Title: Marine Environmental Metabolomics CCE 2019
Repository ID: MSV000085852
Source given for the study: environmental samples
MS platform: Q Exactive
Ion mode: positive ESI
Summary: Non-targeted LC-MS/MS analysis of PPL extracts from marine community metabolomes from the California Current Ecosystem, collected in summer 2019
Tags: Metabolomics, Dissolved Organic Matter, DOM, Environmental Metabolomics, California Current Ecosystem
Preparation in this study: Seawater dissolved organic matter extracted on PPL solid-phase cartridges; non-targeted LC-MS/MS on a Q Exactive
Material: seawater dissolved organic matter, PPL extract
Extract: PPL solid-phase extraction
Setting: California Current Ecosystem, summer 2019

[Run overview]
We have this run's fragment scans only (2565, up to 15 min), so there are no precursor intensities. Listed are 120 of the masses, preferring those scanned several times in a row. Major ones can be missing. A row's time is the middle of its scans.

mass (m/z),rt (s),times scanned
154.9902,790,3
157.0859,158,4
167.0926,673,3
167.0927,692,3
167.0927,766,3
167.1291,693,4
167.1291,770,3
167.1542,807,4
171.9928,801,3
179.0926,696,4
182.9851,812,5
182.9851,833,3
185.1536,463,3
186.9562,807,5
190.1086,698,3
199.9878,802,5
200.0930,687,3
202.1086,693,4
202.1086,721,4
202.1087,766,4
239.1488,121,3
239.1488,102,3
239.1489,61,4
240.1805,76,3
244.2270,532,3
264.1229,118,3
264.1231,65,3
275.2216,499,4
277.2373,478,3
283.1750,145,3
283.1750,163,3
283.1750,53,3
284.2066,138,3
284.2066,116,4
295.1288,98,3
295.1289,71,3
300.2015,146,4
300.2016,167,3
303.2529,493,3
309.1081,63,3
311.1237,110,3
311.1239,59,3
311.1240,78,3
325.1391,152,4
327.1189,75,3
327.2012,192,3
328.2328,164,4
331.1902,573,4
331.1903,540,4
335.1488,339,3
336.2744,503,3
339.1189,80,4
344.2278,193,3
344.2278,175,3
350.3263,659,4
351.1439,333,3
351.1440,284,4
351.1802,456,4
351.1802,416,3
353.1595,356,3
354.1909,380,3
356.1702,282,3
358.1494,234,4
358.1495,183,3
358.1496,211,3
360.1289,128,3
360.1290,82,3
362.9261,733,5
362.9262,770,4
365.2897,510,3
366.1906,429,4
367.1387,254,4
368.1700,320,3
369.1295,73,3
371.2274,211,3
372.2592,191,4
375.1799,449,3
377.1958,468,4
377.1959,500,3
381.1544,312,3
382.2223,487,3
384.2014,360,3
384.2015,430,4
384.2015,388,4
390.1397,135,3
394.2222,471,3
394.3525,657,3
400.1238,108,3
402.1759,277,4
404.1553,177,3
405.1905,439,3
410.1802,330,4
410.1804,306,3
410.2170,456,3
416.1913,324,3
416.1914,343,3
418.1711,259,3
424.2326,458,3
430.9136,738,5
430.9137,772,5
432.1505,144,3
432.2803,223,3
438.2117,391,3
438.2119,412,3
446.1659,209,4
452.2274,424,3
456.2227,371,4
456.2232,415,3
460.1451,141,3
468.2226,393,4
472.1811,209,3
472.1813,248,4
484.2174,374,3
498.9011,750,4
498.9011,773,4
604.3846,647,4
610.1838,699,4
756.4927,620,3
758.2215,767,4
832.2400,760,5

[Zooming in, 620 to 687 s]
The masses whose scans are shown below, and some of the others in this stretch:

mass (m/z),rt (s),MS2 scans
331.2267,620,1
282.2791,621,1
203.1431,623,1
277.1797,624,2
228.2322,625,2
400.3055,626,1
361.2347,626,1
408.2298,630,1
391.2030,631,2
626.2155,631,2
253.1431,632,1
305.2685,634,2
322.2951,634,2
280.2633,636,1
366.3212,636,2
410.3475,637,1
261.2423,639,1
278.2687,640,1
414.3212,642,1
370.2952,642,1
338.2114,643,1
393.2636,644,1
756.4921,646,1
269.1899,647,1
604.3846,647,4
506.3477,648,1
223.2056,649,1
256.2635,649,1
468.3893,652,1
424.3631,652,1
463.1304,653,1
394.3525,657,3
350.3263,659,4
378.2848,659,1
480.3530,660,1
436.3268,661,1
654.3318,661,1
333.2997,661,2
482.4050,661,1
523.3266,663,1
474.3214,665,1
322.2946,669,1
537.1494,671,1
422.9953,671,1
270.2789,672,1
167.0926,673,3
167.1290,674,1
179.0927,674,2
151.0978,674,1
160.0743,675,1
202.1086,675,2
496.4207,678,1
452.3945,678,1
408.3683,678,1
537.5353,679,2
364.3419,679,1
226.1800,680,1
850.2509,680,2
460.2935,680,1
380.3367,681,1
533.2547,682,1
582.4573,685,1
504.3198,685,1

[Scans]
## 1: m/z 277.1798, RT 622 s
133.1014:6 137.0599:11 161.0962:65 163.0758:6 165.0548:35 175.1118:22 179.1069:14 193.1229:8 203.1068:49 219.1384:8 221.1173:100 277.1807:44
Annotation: Ion formula C17H25O3+; adduct and structure open. (p = 1.00).
Peak formulas, by exact mass:
  277.1807 = C17H25O3+ (precursor)
  221.1173 = C13H17O3+ (loss of C4H8)
  219.1384 = C14H19O2+ (loss of C3H6O)
  203.1068 = C13H15O2+ (loss of C4H10O)
  193.1229 = C12H17O2+ (loss of C5H8O)
  179.1069 = C11H15O2+ (loss of C6H10O)
  175.1118 = C12H15O+ (loss of C5H10O2)
  165.0548 = C9H9O3+ (loss of C8H16)
  163.0758 = C10H11O2+ (loss of C7H14O)
  161.0962 = C11H13O+ (loss of C6H12O2)
  137.0599 = C8H9O2+ (loss of C9H16O)
  133.1014 = C10H13+ (loss of C7H12O3)

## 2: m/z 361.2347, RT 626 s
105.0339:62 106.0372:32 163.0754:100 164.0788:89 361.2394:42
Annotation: Best ion formula, uncertain: C20H34NaO4+. (p = 0.73).
Peak formulas, by exact mass:
  361.2394 = C20H34NaO4+ (precursor)
  163.0754 = C10H11O2+
  105.0339 = C7H5O+

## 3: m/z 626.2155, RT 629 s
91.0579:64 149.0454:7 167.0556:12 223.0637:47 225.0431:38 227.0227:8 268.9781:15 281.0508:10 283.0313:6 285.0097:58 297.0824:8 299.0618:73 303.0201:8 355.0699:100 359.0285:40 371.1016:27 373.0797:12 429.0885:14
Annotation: Likely siloxane background ion. (p = 0.95)

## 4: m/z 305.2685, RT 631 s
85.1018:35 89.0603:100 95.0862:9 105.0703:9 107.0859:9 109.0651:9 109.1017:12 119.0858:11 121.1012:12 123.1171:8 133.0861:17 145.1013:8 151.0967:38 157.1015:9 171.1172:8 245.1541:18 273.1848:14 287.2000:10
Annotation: Likely formula C17H36O4 ([M+H]+, ion C17H37O4+). (p = 0.97).
Candidates for C17H36O4 [M+H]+, with the chance of each:
  0.25 2-[2-(2-undecoxyethoxy)ethoxy]ethanol, CCCCCCCCCCCOCCOCCOCCO
  0.75 none of these
Peak formulas, by exact mass:
  151.0967 = C6H15O4+ (loss of C11H22)
  123.1171 = C9H15+
  121.1012 = C9H13+
  119.0858 = C9H11+
  109.1017 = C8H13+
  109.0651 = C7H9O+
  107.0859 = C8H11+
  105.0703 = C8H9+
  95.0862 = C7H11+
  85.1018 = C6H13+

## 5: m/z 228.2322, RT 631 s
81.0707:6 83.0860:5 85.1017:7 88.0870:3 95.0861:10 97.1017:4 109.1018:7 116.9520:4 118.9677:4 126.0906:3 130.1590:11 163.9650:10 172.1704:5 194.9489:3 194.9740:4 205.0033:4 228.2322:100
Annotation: Ion formula C14H30NO+; adduct and structure open. (p = 0.91).
Peak formulas, by exact mass:
  228.2322 = C14H30NO+ (precursor)
  172.1704 = C10H22NO+ (loss of C4H8)
  130.1590 = C8H20N+ (loss of C6H10O)
  109.1018 = C8H13+
  97.1017 = C7H13+ (loss of C7H17NO)
  95.0861 = C7H11+
  85.1017 = C6H13+ (loss of C8H17NO)
  83.0860 = C6H11+ (loss of C8H19NO)
  81.0707 = C6H9+

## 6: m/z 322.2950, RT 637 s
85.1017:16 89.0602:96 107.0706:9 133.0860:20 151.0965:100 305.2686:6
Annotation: Comes out with scan 4, and together they fit one molecule, C17H36O4, as [M+H]+ there and [M+NH4]+ here. Tentatively 2-[2-(2-undecoxyethoxy)ethoxy]ethanol, CCCCCCCCCCCOCCOCCOCCO or a related isomer (C17H36O4, [M+NH4]+). (p = 0.69). Class: Organooxygen compounds.
Peak formulas, by exact mass:
  305.2686 = C17H37O4+ (loss of NH3)
  151.0965 = C6H15O4+ (loss of C11H25N)
  107.0706 = C4H11O3+
  85.1017 = C6H13+

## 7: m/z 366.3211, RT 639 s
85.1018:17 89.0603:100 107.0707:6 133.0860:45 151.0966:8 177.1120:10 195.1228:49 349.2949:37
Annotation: Likely formula C19H40O5 ([M+NH4]+, ion C19H44NO5+). (p = 0.99). Class: Organooxygen compounds.
Candidates for C19H40O5 [M+NH4]+, with the chance of each:
  0.49 2-[2-[2-(2-undecoxyethoxy)ethoxy]ethoxy]ethanol, CCCCCCCCCCCOCCOCCOCCOCCO
  0.51 none of these
Peak formulas, by exact mass:
  195.1228 = C8H19O5+ (loss of C11H25N)
  151.0966 = C6H15O4+
  107.0707 = C4H11O3+
  85.1018 = C6H13+

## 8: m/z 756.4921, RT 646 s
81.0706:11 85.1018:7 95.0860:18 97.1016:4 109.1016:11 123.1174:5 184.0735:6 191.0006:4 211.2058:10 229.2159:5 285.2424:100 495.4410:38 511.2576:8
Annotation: Fragments are those of a sulfoquinovosyldiacylglycerol. Mass fits SQDG 14:0_14:0, C37H70O12S, as [M+NH4]+. The spectrum gives chain length, not branching or attachment site.
Peak formulas, by exact mass:
  511.2576 = C23H43O10S+
  495.4410 = C31H59O4+
  285.2424 = C17H33O3+
  211.2058 = C14H27O+
  191.0006 = C6H7O5S+
  123.1174 = C9H15+
  109.1016 = C8H13+
  97.1016 = C7H13+
  95.0860 = C7H11+
  85.1018 = C6H13+
  81.0706 = C6H9+

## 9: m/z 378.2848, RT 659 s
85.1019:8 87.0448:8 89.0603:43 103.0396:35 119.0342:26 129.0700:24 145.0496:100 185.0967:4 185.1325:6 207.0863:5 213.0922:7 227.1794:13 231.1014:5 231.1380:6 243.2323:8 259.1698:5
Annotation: Low-mass fragments fit 129.0700 C10H9+, 119.0342 C4H7O4+, 103.0396 C4H7O3+, 89.0603 C4H9O2+, 87.0448 C4H7O2+, 85.1019 C6H13+. Commonly read as 89.0603 (polyethylene glycol unit), though other structures fit. No confident formula. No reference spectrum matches.

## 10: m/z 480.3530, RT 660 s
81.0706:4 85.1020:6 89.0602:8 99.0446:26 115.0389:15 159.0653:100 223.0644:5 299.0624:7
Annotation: Best ion formula, uncertain: C24H50NO8+. Another ion of the same compound would help confirm this. (p = 0.57).
Peak formulas, by exact mass:
  159.0653 = C7H11O4+
  115.0389 = C5H7O3+
  99.0446 = C5H7O2+
  89.0602 = C4H9O2+
  85.1020 = C6H13+
  81.0706 = C6H9+

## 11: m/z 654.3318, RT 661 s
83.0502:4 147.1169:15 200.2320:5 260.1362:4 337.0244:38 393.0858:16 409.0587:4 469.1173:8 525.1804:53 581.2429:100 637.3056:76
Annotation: [M+NH4]+ of C33H50O8P2; best candidate, uncertain: CC(C)(C)c1ccc(OP2(=O)OCC3(CO2)COP(=O)(Oc2ccc(C(C)(C)C)cc2C(C)(C)C)OC3)c(C(C)(C)C)c1. (p = 0.66).
Candidates for C33H50O8P2 [M+NH4]+, with the chance of each:
  0.66 CC(C)(C)c1ccc(OP2(=O)OCC3(CO2)COP(=O)(Oc2ccc(C(C)(C)C)cc2C(C)(C)C)OC3)c(C(C)(C)C)c1
  0.34 none of these
Peak formulas, by exact mass:
  637.3056 = C33H51O8P2+ (loss of NH3)
  581.2429 = C29H43O8P2+ (loss of C4H11N)
  525.1804 = C25H35O8P2+ (loss of C8H19N)
  337.0244 = C11H15O8P2+
  147.1169 = C11H15+
  83.0502 = C5H7O+

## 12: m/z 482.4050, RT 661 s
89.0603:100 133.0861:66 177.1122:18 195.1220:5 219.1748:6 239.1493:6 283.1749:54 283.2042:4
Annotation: Likely formula C25H52O7 ([M+NH4]+, ion C25H56NO7+). (p = 0.88).
Candidates for C25H52O7 [M+NH4]+, with the chance of each:
  0.27 CCCCCCCCCCCCCOCCOCCOCCOCCOCCOCCO
  0.08 CCCCCCCCCCCC(C)OCCOCCOCCOCCOCCOCCO (in silico)
  0.65 none of these
Peak formulas, by exact mass:
  239.1493 = C10H23O6+
  219.1748 = C15H23O+

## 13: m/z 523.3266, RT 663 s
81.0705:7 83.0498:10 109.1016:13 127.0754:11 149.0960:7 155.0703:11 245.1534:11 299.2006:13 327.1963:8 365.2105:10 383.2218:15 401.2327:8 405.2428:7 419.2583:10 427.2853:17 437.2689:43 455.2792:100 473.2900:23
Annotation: Likely formula C29H46O8 ([M+H]+, ion C29H47O8+). (p = 0.89).
Peak formulas, by exact mass:
  473.2900 = C28H41O6+
  437.2689 = C28H37O4+
  427.2853 = C27H39O4+
  419.2583 = C28H35O3+
  405.2428 = C27H33O3+
  299.2006 = C20H27O2+
  155.0703 = C8H11O3+
  149.0960 = C10H13O+
  127.0754 = C7H11O2+
  109.1016 = C8H13+
  83.0498 = C5H7O+
  81.0705 = C6H9+

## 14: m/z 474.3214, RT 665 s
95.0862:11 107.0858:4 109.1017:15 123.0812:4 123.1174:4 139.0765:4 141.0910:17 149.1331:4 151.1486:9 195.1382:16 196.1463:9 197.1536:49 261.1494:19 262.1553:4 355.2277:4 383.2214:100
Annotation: Best ion formula, uncertain: C28H44NO5+. Another ion of the same compound would help confirm this. (p = 0.57).
Peak formulas, by exact mass:
  355.2277 = C23H31O3+ (loss of C5H13NO2)
  261.1494 = C16H21O3+
  197.1536 = C12H21O2+
  195.1382 = C12H19O2+
  151.1486 = C11H19+
  149.1331 = C11H17+
  141.0910 = C8H13O2+
  139.0765 = C8H11O2+
  123.1174 = C9H15+
  123.0812 = C8H11O+
  109.1017 = C8H13+
  107.0858 = C8H11+
  95.0862 = C7H11+

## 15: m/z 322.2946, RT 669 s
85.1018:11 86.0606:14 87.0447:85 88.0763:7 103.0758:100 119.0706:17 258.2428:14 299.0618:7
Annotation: Likely formula C17H36O4 ([M+NH4]+, ion C17H40NO4+). This scan alone may not settle the call. (p = 0.76).
Candidates for C17H36O4 [M+NH4]+, with the chance of each:
  0.48 2-[2-(2-undecoxyethoxy)ethoxy]ethanol, CCCCCCCCCCCOCCOCCOCCO
  0.05 2-[2-[2-(9-methyldecoxy)ethoxy]ethoxy]ethanol, CC(C)CCCCCCCCOCCOCCOCCO
  0.47 none of these
Peak formulas, by exact mass:
  258.2428 = C15H32NO2+
  119.0706 = C5H11O3+
  103.0758 = C5H11O2+
  87.0447 = C4H7O2+
  85.1018 = C6H13+

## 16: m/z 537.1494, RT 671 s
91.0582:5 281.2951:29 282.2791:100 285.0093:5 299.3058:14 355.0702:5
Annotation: Likely siloxane background ion. This scan alone may not settle the call. (p = 0.93)

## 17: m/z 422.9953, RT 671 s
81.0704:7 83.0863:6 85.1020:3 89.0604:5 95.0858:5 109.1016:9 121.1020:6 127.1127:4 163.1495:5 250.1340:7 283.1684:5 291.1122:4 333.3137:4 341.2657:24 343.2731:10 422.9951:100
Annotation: Low-mass fragments fit 121.1020 C9H13+, 109.1016 C8H13+, 95.0858 C7H11+, 89.0604 C4H9O2+, 81.0704 C6H9+. Commonly read as 89.0604 (polyethylene glycol unit), though other structures fit. No confident formula. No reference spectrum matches.

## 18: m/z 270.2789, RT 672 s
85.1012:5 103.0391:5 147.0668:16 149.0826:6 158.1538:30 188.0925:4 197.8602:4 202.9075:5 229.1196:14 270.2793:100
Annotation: Best ion formula, uncertain: C17H36NO+. This scan alone may not settle the call.

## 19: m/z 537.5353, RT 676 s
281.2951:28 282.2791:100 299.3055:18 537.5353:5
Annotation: [M+H]+ of C34H68N2O2; probably N-[2-(hexadecanoylamino)ethyl]hexadecanamide, CCCCCCCCCCCCCCCC(=O)NCCNC(=O)CCCCCCCCCCCCCCC or a near isomer. (p = 0.73).
Peak formulas, by exact mass:
  537.5353 = C34H69N2O2+ (precursor)
  282.2791 = C18H36NO+
  281.2951 = C18H37N2+

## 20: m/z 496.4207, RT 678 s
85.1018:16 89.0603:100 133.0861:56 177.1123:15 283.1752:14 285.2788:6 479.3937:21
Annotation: Tentatively 3,6,9,12,15,18-Hexaoxadotriacontan-1-ol, CCCCCCCCCCCCCCOCCOCCOCCOCCOCCOCCO or a related isomer (C26H54O7, [M+NH4]+). (p = 0.59). Class: Organooxygen compounds.
Peak formulas, by exact mass:
  283.1752 = C12H27O7+
  85.1018 = C6H13+

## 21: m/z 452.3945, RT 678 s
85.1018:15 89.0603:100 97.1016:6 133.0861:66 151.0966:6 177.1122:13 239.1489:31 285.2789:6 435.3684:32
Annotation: [M+NH4]+ of C24H50O6; probably CCCCCCCCCCCCCCOCCOCCOCCOCCOCCO or a near isomer. (p = 0.73).
Peak formulas, by exact mass:
  435.3684 = C24H51O6+ (loss of NH3)
  239.1489 = C10H23O6+
  151.0966 = C6H15O4+
  97.1016 = C7H13+
  85.1018 = C6H13+

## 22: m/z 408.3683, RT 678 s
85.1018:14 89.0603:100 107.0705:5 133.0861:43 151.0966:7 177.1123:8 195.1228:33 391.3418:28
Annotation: Tentatively 2-[2-[2-(2-tetradecoxyethoxy)ethoxy]ethoxy]ethanol, CCCCCCCCCCCCCCOCCOCCOCCOCCO or a related isomer (C22H46O5, [M+NH4]+). (p = 0.69). Class: Organooxygen compounds.
Peak formulas, by exact mass:
  391.3418 = C22H47O5+ (loss of NH3)
  195.1228 = C8H19O5+
  151.0966 = C6H15O4+
  107.0705 = C4H11O3+
  85.1018 = C6H13+

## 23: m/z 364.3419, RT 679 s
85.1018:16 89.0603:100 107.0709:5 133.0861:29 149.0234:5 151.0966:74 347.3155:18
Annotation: Tentatively 2-[2-(2-tetradecoxyethoxy)ethoxy]ethanol, CCCCCCCCCCCCCCOCCOCCOCCO or a related isomer (C20H42O4, [M+NH4]+). (p = 0.61).
Peak formulas, by exact mass:
  151.0966 = C6H15O4+
  107.0709 = C4H11O3+
  85.1018 = C6H13+

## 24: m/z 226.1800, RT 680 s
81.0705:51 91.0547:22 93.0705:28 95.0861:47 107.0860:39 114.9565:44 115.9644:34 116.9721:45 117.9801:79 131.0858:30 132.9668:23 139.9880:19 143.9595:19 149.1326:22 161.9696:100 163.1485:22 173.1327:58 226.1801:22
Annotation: Best ion formula, uncertain: C13H24NO2+. Much of the strong signal is not assigned to this ion.

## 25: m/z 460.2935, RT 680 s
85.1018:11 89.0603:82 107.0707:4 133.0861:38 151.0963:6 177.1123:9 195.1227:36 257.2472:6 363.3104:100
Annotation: Ion formula C20H46NO8S+; adduct and structure open. (p = 0.99).
Peak formulas, by exact mass:
  195.1227 = C8H19O5+
  177.1123 = C8H17O4+
  151.0963 = C6H15O4+
  133.0861 = C6H13O3+
  107.0707 = C4H11O3+
  89.0603 = C4H9O2+
  85.1018 = C6H13+

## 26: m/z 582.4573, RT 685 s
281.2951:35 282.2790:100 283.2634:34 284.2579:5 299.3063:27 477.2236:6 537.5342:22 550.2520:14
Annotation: Ion formula C30H64NO9+; adduct and structure open. This scan alone may not settle the call.

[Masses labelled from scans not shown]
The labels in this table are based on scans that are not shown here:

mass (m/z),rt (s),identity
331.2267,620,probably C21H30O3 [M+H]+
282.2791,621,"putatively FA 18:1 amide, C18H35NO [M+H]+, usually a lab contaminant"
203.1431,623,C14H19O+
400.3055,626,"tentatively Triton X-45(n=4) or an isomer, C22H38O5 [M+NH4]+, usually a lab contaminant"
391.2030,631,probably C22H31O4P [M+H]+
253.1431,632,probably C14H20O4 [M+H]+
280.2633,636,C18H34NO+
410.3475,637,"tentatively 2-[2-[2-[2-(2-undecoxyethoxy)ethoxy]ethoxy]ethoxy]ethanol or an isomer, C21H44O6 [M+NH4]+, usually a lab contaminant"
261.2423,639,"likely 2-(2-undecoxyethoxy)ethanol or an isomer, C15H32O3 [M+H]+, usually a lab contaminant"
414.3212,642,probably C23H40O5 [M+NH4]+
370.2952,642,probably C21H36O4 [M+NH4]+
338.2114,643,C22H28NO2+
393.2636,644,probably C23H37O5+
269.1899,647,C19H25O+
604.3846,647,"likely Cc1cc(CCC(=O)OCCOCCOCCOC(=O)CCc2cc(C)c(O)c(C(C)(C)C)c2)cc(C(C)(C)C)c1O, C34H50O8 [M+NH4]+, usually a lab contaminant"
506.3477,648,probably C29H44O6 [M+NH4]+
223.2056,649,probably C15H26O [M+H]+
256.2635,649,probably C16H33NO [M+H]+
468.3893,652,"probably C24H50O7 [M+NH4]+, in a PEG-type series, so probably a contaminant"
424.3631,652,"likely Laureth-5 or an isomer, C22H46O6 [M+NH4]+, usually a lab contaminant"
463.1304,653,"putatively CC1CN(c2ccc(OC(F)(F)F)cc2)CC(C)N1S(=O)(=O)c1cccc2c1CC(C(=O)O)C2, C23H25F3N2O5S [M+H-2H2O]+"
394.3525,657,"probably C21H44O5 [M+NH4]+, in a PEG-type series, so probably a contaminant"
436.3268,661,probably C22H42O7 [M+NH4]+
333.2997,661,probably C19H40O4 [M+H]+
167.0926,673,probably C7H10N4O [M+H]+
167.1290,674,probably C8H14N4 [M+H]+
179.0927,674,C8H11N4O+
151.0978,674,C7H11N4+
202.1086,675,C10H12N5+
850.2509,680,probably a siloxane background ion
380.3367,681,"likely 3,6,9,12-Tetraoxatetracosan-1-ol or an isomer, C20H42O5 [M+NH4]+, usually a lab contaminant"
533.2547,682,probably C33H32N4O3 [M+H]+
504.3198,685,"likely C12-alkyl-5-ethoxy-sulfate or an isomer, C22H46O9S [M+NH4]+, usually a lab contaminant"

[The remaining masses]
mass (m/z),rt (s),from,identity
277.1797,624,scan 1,C17H25O3+
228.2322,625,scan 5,C14H30NO+
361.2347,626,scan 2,tentatively C20H34NaO4+
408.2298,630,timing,probably [M+NH4]+ of the molecule that gives 391.2030 (C22H31O4P)
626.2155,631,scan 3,probably a siloxane background ion
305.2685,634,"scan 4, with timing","probably [M+H]+ of the molecule that gives 322.2951 (tentatively 2-[2-(2-undecoxyethoxy)ethoxy]ethanol or an isomer), usually a lab contaminant"
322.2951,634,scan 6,"tentatively 2-[2-(2-undecoxyethoxy)ethoxy]ethanol or an isomer, C17H36O4 [M+NH4]+, usually a lab contaminant"
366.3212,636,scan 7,"probably C19H40O5 [M+NH4]+, in a PEG-type series, so probably a contaminant"
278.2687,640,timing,"probably [M+NH4]+ of the molecule that gives 261.2423 (likely 2-(2-undecoxyethoxy)ethanol or an isomer), usually a lab contaminant"
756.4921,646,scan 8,"SQDG 14:0_14:0, C37H70O12S [M+NH4]+"
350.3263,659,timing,probably [M+NH4]+ of the molecule that gives 333.2997 (C19H40O4)
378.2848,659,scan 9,unassigned
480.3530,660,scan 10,tentatively C24H50NO8+
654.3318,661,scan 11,"tentatively CC(C)(C)c1ccc(OP2(=O)OCC3(CO2)COP(=O)(Oc2ccc(C(C)(C)C)cc2C(C)(C)C)OC3)c(C(C)(C)C)c1, C33H50O8P2 [M+NH4]+, usually a lab contaminant"
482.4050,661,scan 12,"probably C25H52O7 [M+NH4]+, in a PEG-type series, so probably a contaminant"
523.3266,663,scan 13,probably C29H46O8 [M+H]+
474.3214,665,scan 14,tentatively C28H44NO5+
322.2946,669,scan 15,"probably C17H36O4 [M+NH4]+, in a PEG-type series, so probably a contaminant"
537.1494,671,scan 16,probably a siloxane background ion
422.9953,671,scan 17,unassigned
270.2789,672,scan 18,tentatively C17H36NO+
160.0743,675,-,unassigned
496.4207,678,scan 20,"tentatively 3,6,9,12,15,18-Hexaoxadotriacontan-1-ol or an isomer, C26H54O7 [M+NH4]+, usually a lab contaminant"
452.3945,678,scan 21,"likely CCCCCCCCCCCCCCOCCOCCOCCOCCOCCO or an isomer, C24H50O6 [M+NH4]+, usually a lab contaminant"
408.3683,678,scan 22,"tentatively 2-[2-[2-(2-tetradecoxyethoxy)ethoxy]ethoxy]ethanol or an isomer, C22H46O5 [M+NH4]+, usually a lab contaminant"
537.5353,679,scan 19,"likely N-[2-(hexadecanoylamino)ethyl]hexadecanamide or an isomer, C34H68N2O2 [M+H]+, usually a lab contaminant"
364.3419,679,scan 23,"tentatively 2-[2-(2-tetradecoxyethoxy)ethoxy]ethanol or an isomer, C20H42O4 [M+NH4]+, usually a lab contaminant"
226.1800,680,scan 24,tentatively C13H24NO2+ (the spectrum may be mixed)
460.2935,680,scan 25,C20H46NO8S+
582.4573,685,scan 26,probably C30H64NO9+

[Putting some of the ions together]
- At 631 s, 2 masses probably come from one molecule, C22H31O4P: 391.2030 [M+H]+ and 408.2298 [M+NH4]+.
- At 634 s, 2 masses probably come from one molecule, tentatively 2-[2-(2-undecoxyethoxy)ethoxy]ethanol or an isomer (C17H36O4), usually a lab contaminant: 322.2951 [M+NH4]+ and 305.2685 [M+H]+.
- At 639 s, 2 masses probably come from one molecule, likely 2-(2-undecoxyethoxy)ethanol or an isomer (C15H32O3), usually a lab contaminant: 261.2423 [M+H]+ and 278.2687 [M+NH4]+.
- At 661 s, 2 masses probably come from one molecule, C19H40O4: 333.2997 [M+H]+ and 350.3263 [M+NH4]+.